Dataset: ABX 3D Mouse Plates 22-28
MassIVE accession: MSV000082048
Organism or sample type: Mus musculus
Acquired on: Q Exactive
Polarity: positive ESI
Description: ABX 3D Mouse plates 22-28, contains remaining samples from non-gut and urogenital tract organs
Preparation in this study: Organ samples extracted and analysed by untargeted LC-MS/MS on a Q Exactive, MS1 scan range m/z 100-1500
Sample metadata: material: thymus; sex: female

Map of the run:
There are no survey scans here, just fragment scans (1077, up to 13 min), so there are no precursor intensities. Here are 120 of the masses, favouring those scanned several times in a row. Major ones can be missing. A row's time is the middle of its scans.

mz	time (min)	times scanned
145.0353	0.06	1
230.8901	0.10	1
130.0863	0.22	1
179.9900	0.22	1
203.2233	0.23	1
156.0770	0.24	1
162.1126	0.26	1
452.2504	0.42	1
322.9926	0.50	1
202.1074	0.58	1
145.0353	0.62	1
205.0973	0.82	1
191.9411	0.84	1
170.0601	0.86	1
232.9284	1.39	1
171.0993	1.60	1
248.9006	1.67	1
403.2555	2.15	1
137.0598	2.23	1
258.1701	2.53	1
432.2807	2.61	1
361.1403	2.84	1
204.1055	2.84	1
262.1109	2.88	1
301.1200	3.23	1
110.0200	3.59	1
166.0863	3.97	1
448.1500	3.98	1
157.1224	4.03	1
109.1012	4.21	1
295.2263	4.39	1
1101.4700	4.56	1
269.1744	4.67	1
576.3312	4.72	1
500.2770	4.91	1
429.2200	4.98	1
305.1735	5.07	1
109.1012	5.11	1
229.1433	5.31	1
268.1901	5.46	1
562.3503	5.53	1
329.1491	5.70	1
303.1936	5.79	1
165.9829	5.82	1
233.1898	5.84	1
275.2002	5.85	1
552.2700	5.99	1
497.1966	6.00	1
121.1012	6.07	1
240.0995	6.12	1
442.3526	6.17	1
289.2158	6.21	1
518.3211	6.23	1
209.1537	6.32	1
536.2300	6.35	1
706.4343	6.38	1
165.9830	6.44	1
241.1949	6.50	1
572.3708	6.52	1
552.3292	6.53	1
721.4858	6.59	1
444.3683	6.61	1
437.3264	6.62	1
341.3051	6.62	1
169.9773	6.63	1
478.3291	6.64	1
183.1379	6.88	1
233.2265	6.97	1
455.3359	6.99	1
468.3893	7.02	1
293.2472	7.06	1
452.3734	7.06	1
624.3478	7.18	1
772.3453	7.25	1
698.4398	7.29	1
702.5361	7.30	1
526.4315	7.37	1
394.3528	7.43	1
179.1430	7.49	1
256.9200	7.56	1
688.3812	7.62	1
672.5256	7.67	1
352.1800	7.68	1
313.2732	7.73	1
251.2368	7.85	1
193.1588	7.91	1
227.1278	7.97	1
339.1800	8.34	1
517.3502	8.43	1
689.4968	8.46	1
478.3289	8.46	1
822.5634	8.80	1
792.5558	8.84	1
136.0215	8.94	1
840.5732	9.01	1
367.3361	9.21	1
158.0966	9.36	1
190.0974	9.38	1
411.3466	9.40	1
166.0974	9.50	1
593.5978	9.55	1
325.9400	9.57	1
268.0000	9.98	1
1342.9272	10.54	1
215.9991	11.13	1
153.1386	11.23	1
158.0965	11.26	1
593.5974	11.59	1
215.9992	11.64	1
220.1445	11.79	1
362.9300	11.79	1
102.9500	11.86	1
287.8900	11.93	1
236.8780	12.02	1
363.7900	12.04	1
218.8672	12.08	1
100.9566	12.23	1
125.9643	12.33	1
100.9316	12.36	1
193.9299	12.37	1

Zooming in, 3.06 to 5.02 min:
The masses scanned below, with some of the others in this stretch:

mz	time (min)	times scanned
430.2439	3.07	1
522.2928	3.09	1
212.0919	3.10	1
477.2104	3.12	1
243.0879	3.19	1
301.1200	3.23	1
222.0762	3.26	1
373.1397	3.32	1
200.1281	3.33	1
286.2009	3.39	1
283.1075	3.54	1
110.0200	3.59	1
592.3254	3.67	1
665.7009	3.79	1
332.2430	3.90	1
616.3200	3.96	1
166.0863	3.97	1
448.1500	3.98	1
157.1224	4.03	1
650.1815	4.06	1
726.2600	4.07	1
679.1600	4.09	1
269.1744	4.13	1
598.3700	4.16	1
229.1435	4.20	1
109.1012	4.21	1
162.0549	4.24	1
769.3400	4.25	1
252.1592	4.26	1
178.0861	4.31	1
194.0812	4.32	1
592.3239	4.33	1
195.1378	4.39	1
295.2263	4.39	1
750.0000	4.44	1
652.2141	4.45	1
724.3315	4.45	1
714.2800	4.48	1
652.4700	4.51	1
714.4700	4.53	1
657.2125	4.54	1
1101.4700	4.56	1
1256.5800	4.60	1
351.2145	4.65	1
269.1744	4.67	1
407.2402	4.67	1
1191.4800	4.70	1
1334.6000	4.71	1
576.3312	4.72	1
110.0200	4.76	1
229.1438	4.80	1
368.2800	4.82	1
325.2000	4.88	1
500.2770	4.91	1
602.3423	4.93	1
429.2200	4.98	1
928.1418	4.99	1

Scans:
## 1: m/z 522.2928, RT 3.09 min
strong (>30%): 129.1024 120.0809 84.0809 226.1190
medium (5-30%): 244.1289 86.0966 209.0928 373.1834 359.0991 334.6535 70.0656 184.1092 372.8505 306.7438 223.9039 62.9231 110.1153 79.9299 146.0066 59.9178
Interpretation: Likely formula C25H39N5O7 ([M+H]+, ion C25H40N5O7+). (p = 0.96). Class: Polypeptides.
Ranked candidates for C25H39N5O7 [M+H]+:
- CC(C)CC(NC(=O)C(Cc1ccccc1)NC(=O)C(CCCCN)NC(=O)C(N)CC(=O)O)C(=O)O (in silico): 0.05
- CCC(C)C(NC(=O)C(Cc1ccccc1)NC(=O)C(CCCCN)NC(=O)C(N)CC(=O)O)C(=O)O (in silico): 0.05
- something else: 0.90
Fragment ions:
- 244.1289: C10H18N3O4+
- 226.1190: C10H16N3O3+
- 209.0928: C10H13N2O3+
- 129.1024: C6H13N2O+
- 120.0809: C8H10N+
- 86.0966: C5H12N+
- 84.0809: C5H10N+
- 70.0656: C4H8N+

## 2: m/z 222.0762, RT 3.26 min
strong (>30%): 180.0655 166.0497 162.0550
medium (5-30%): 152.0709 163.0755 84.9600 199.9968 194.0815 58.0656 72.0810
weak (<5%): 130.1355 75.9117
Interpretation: Tentative composition C11H12NO4+. (p = 0.85).
Fragment ions:
- 194.0815: C10H12NO3+ loss of CO
- 180.0655: C9H10NO3+ loss of C2H2O
- 166.0497: C8H8NO3+ loss of C3H4O
- 163.0755: C10H11O2+ loss of CHNO2
- 162.0550: C9H8NO2+ loss of C2H4O2
- 152.0709: C8H10NO2+ loss of C3H2O2
- 58.0656: C3H8N+ loss of C8H4O4

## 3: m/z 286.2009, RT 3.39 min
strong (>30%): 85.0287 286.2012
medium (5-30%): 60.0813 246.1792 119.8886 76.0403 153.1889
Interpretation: The ion is C15H28NO4+. (p = 0.91). Class: Fatty Acyls.
Fragment ions:
- 286.2012: C15H28NO4+ precursor
- 85.0287: C4H5O2+
- 76.0403: C2H6NO2+
- 60.0813: C3H10N+

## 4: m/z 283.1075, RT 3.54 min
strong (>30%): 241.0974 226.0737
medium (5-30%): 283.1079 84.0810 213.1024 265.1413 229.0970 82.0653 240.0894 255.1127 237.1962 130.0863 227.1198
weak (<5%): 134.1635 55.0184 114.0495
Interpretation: Tentative composition C16H15N2O3+. (p = 0.67).
Ranked candidates for C16H16N2O4 [M+H-H2O]+:
- COc1cccc2c1[nH]c1c(CCC(=O)O)ncc(OC)c12 (in silico): 0.16
- something else: 0.84
Fragment ions:
- 283.1079: C16H15N2O3+ precursor
- 255.1127: C15H15N2O2+ loss of CO
- 241.0974: C14H13N2O2+ loss of C2H2O
- 229.0970: C13H13N2O2+ loss of C3H2O
- 226.0737: C13H10N2O2+•
- 213.1024: C13H13N2O+ loss of C3H2O2
- 82.0653: C5H8N+

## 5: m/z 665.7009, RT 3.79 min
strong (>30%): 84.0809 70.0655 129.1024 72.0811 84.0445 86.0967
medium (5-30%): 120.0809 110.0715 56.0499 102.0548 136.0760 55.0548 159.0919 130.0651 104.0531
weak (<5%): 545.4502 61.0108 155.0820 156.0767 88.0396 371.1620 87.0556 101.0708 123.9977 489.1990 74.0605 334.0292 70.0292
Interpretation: Low-mass fragments fit 159.0919 C10H11N2+, 136.0760 C8H10NO+, 130.0651 C9H8N+, 129.1024 C6H13N2O+, 120.0809 C8H10N+, 110.0715 C5H8N3+, 102.0548 C4H8NO2+, 86.0967 C5H12N+, 84.0809 C5H10N+, 84.0445 C4H6NO+, 72.0811 C4H10N+, 70.0655 C4H8N+, 56.0499 C3H6N+, 55.0548 C4H7+. No confident formula. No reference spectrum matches.

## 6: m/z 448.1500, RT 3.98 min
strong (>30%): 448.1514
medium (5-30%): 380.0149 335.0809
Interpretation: Tentative composition C19H27N3NaO6S+. Another ion of the same compound would help confirm this.

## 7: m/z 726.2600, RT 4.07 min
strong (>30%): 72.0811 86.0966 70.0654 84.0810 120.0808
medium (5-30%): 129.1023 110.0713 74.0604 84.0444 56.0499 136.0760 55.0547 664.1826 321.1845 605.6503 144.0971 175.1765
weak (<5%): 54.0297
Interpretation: Low-mass fragments fit 136.0760 C8H10NO+, 129.1023 C6H13N2O+, 120.0808 C8H10N+, 110.0713 C5H8N3+, 86.0966 C5H12N+, 84.0810 C5H10N+, 84.0444 C4H6NO+, 74.0604 C3H8NO+, 72.0811 C4H10N+, 70.0654 C4H8N+, 56.0499 C3H6N+, 55.0547 C4H7+. No confident formula. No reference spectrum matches.

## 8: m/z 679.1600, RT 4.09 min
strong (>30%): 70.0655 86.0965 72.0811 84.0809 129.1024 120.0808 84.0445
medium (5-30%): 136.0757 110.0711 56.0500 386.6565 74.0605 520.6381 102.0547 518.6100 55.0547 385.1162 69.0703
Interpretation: Low-mass fragments fit 136.0757 C8H10NO+, 129.1024 C6H13N2O+, 120.0808 C8H10N+, 110.0711 C5H8N3+, 102.0547 C4H8NO2+, 86.0965 C5H12N+, 84.0809 C5H10N+, 84.0445 C4H6NO+, 74.0605 C3H8NO+, 72.0811 C4H10N+, 70.0655 C4H8N+, 69.0703 C5H9+, 56.0500 C3H6N+, 55.0547 C4H7+. No confident formula. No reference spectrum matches.

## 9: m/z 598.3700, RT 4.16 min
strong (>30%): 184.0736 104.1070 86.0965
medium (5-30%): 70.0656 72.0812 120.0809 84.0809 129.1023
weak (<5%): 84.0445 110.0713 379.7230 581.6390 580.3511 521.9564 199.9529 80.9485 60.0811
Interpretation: Likely formula C28H56NO10P ([M+H]+, ion C28H57NO10P+). (p = 0.77).
Fragment ions:
- 184.0736: C5H15NO4P+
- 120.0809: C8H10N+
- 104.1070: C5H14NO+
- 86.0965: C5H12N+
- 84.0809: C5H10N+
- 84.0445: C4H6NO+
- 72.0812: C4H10N+
- 70.0656: C4H8N+

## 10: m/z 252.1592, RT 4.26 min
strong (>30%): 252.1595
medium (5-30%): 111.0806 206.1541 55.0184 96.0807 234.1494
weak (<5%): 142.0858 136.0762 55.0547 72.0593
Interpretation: Likely formula C14H21NO3 ([M+H]+, ion C14H22NO3+). (p = 0.82).
Fragment ions:
- 252.1595: C14H22NO3+ precursor
- 234.1494: C14H20NO2+ loss of H2O
- 206.1541: C13H20NO+ loss of CH2O2
- 142.0858: C7H12NO2+ loss of C7H10O
- 136.0762: C8H10NO+ loss of C6H12O2
- 111.0806: C7H11O+ loss of C7H11NO2
- 96.0807: C6H10N+ loss of C8H12O3
- 55.0547: C4H7+ loss of C10H15NO3
- 55.0184: C3H3O+ loss of C11H19NO2

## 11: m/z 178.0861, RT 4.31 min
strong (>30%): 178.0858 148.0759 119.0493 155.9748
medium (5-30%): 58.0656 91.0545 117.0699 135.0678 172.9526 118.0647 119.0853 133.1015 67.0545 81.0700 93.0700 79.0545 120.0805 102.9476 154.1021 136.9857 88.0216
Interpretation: The ion is C10H12NO2+. (p = 0.94).
Fragment ions:
- 178.0858: C10H12NO2+ precursor
- 148.0759: C9H10NO+ loss of CH2O
- 135.0678: C8H9NO+•
- 120.0805: C8H10N+ loss of C2H2O2
- 119.0853: C9H11+ loss of CHNO2
- 119.0493: C8H7O+ loss of C2H5NO
- 118.0647: C8H8N+ loss of C2H4O2
- 117.0699: C9H9+ loss of CH3NO2
- 93.0700: C7H9+ loss of C3H3NO2
- 91.0545: C7H7+ loss of C3H5NO2
- 81.0700: C6H9+ loss of C4H3NO2
- 79.0545: C6H7+ loss of C4H5NO2
- 67.0545: C5H7+ loss of C5H5NO2
- 58.0656: C3H8N+ loss of C7H4O2

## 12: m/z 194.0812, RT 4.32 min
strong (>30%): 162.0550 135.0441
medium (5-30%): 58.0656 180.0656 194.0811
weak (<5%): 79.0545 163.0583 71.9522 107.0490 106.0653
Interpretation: Likely formula C10H11NO3 ([M+H]+, ion C10H12NO3+). (p = 0.84).
Fragment ions:
- 194.0811: C10H12NO3+ precursor
- 180.0656: C9H10NO3+ loss of CH2
- 162.0550: C9H8NO2+ loss of CH4O
- 135.0441: C8H7O2+ loss of C2H5NO
- 79.0545: C6H7+ loss of C4H5NO3
- 58.0656: C3H8N+ loss of C7H4O3

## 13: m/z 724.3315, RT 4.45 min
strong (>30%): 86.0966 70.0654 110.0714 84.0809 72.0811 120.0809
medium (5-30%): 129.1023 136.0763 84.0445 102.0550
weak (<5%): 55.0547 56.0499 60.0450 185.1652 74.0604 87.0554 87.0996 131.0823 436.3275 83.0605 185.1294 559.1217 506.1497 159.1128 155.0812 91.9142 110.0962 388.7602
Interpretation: Low-mass fragments fit 136.0763 C8H10NO+, 129.1023 C6H13N2O+, 120.0809 C8H10N+, 110.0714 C5H8N3+, 102.0550 C4H8NO2+, 86.0966 C5H12N+, 84.0809 C5H10N+, 84.0445 C4H6NO+, 72.0811 C4H10N+, 70.0654 C4H8N+. No confident formula. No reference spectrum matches.

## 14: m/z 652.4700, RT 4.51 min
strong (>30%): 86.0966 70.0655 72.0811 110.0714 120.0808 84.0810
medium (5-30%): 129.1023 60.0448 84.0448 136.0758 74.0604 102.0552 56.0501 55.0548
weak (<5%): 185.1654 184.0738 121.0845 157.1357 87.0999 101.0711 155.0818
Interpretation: Low-mass fragments fit 136.0758 C8H10NO+, 129.1023 C6H13N2O+, 120.0808 C8H10N+, 110.0714 C5H8N3+, 102.0552 C4H8NO2+, 86.0966 C5H12N+, 84.0810 C5H10N+, 84.0448 C4H6NO+, 74.0604 C3H8NO+, 72.0811 C4H10N+, 70.0655 C4H8N+, 60.0448 C2H6NO+, 56.0501 C3H6N+, 55.0548 C4H7+. No confident formula. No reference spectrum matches.

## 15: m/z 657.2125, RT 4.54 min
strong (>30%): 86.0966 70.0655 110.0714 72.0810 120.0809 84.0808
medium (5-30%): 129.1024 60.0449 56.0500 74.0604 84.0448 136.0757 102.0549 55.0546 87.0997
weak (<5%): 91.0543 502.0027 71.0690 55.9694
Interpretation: Low-mass fragments fit 136.0757 C8H10NO+, 129.1024 C6H13N2O+, 120.0809 C8H10N+, 110.0714 C5H8N3+, 102.0549 C4H8NO2+, 86.0966 C5H12N+, 84.0808 C5H10N+, 84.0448 C4H6NO+, 74.0604 C3H8NO+, 72.0810 C4H10N+, 70.0655 C4H8N+, 60.0449 C2H6NO+, 56.0500 C3H6N+, 55.0546 C4H7+. No confident formula. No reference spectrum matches.

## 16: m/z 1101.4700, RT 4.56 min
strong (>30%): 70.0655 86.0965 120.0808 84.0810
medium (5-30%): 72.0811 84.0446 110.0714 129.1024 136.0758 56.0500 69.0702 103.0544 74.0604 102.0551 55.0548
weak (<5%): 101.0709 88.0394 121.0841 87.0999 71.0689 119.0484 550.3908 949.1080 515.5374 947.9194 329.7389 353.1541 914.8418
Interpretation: Low-mass fragments fit 136.0758 C8H10NO+, 129.1024 C6H13N2O+, 120.0808 C8H10N+, 110.0714 C5H8N3+, 103.0544 C8H7+, 102.0551 C4H8NO2+, 86.0965 C5H12N+, 84.0810 C5H10N+, 84.0446 C4H6NO+, 74.0604 C3H8NO+, 72.0811 C4H10N+, 70.0655 C4H8N+, 69.0702 C5H9+, 56.0500 C3H6N+, 55.0548 C4H7+. No confident formula. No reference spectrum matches.

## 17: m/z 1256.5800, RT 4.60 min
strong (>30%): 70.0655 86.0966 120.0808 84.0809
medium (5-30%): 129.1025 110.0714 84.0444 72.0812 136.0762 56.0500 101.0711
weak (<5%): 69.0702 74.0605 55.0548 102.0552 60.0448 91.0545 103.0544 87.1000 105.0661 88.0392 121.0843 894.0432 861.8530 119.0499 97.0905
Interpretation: Low-mass fragments fit 136.0762 C8H10NO+, 129.1025 C6H13N2O+, 120.0808 C8H10N+, 110.0714 C5H8N3+, 101.0711 C4H9N2O+, 86.0966 C5H12N+, 84.0809 C5H10N+, 84.0444 C4H6NO+, 72.0812 C4H10N+, 70.0655 C4H8N+, 56.0500 C3H6N+. No confident formula. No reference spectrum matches.

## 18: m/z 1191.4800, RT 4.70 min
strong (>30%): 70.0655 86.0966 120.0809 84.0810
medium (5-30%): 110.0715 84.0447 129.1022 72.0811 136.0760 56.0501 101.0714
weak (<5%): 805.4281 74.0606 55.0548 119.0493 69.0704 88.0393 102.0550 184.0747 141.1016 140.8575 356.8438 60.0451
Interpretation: Low-mass fragments fit 136.0760 C8H10NO+, 129.1022 C6H13N2O+, 120.0809 C8H10N+, 110.0715 C5H8N3+, 101.0714 C4H9N2O+, 86.0966 C5H12N+, 84.0810 C5H10N+, 84.0447 C4H6NO+, 72.0811 C4H10N+, 70.0655 C4H8N+, 56.0501 C3H6N+. No confident formula. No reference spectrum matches.

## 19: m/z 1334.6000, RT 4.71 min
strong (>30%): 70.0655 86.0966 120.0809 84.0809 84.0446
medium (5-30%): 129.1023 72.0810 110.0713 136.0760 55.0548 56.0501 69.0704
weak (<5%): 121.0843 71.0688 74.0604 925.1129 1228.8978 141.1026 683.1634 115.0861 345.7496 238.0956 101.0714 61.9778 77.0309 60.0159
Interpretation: Low-mass fragments fit 136.0760 C8H10NO+, 129.1023 C6H13N2O+, 120.0809 C8H10N+, 110.0713 C5H8N3+, 86.0966 C5H12N+, 84.0809 C5H10N+, 84.0446 C4H6NO+, 72.0810 C4H10N+, 70.0655 C4H8N+, 69.0704 C5H9+, 56.0501 C3H6N+, 55.0548 C4H7+. No confident formula. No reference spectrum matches.

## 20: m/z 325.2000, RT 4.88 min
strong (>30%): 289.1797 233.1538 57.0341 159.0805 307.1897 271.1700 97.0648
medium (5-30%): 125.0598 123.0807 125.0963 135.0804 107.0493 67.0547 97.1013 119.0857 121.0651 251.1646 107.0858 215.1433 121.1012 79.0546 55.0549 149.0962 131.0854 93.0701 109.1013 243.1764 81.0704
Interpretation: Tentative composition C18H29O5+. Another ion of the same compound would help confirm this. (p = 0.66).
Fragment ions:
- 307.1897: C18H27O4+ loss of H2O
- 289.1797: C18H25O3+ loss of 2 H2O
- 271.1700: C18H23O2+ loss of 3 H2O
- 251.1646: C15H23O3+ loss of C3H6O2
- 233.1538: C15H21O2+ loss of C3H8O3
- 215.1433: C15H19O+
- 159.0805: C11H11O+
- 149.0962: C10H13O+ loss of C8H16O4
- 135.0804: C9H11O+ loss of C9H18O4
- 131.0854: C10H11+ loss of C8H18O5
- 125.0963: C8H13O+
- 125.0598: C7H9O2+
- 123.0807: C8H11O+
- 121.1012: C9H13+
- 121.0651: C8H9O+
- 119.0857: C9H11+
- 109.1013: C8H13+
- 107.0858: C8H11+
- 107.0493: C7H7O+
- 97.1013: C7H13+
- 97.0648: C6H9O+
- 93.0701: C7H9+
- 81.0704: C6H9+
- 79.0546: C6H7+
- 67.0547: C5H7+
- 57.0341: C3H5O+
- 55.0549: C4H7+

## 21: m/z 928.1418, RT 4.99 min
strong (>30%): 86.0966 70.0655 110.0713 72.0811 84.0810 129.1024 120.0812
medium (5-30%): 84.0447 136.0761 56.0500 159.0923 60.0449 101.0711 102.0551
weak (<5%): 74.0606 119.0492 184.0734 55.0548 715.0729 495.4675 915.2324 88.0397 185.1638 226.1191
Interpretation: Low-mass fragments fit 159.0923 C10H11N2+, 136.0761 C8H10NO+, 129.1024 C6H13N2O+, 120.0812 C8H10N+, 110.0713 C5H8N3+, 102.0551 C4H8NO2+, 101.0711 C4H9N2O+, 86.0966 C5H12N+, 84.0810 C5H10N+, 84.0447 C4H6NO+, 72.0811 C4H10N+, 70.0655 C4H8N+, 60.0449 C2H6NO+, 56.0500 C3H6N+. No confident formula. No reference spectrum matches.

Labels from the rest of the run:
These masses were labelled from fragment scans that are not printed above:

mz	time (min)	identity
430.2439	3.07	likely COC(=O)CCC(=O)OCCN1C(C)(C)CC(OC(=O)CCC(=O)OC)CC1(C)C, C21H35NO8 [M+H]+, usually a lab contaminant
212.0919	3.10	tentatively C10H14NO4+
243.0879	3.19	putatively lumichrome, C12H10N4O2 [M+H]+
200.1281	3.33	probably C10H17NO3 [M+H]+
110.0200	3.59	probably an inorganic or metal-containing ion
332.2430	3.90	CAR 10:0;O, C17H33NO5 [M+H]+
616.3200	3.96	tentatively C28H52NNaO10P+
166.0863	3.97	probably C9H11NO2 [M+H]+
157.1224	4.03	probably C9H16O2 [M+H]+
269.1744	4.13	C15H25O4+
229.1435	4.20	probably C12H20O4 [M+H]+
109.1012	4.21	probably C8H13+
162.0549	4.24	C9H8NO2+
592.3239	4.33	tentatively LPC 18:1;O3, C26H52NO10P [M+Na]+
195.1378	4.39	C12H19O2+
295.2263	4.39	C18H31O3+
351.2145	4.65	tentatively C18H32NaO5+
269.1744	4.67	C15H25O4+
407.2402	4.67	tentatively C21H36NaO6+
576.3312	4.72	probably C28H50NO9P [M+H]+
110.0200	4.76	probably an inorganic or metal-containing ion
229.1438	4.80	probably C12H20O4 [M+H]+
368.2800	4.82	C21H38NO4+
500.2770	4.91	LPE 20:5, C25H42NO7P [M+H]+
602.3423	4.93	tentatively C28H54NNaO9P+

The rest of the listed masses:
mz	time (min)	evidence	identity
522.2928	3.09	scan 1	probably C25H39N5O7 [M+H]+
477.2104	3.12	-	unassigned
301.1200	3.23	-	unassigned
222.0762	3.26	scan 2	tentatively C11H12NO4+
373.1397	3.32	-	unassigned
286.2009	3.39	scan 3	C15H28NO4+
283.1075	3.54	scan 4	tentatively C16H15N2O3+
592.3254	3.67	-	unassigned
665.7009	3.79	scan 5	unassigned
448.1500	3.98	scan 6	tentatively C19H27N3NaO6S+
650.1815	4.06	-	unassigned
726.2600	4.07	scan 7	unassigned
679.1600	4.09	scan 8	unassigned
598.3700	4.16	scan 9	probably C28H56NO10P [M+H]+
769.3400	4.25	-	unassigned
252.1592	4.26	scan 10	probably C14H21NO3 [M+H]+
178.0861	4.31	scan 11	C10H12NO2+
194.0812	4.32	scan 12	probably C10H11NO3 [M+H]+
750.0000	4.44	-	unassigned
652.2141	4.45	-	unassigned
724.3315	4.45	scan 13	unassigned
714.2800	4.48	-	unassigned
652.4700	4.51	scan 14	unassigned
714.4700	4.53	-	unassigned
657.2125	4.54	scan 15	unassigned
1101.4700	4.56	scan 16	unassigned
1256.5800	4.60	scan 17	unassigned
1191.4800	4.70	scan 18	unassigned
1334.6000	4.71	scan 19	unassigned
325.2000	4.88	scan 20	tentatively C18H29O5+
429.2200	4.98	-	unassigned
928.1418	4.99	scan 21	unassigned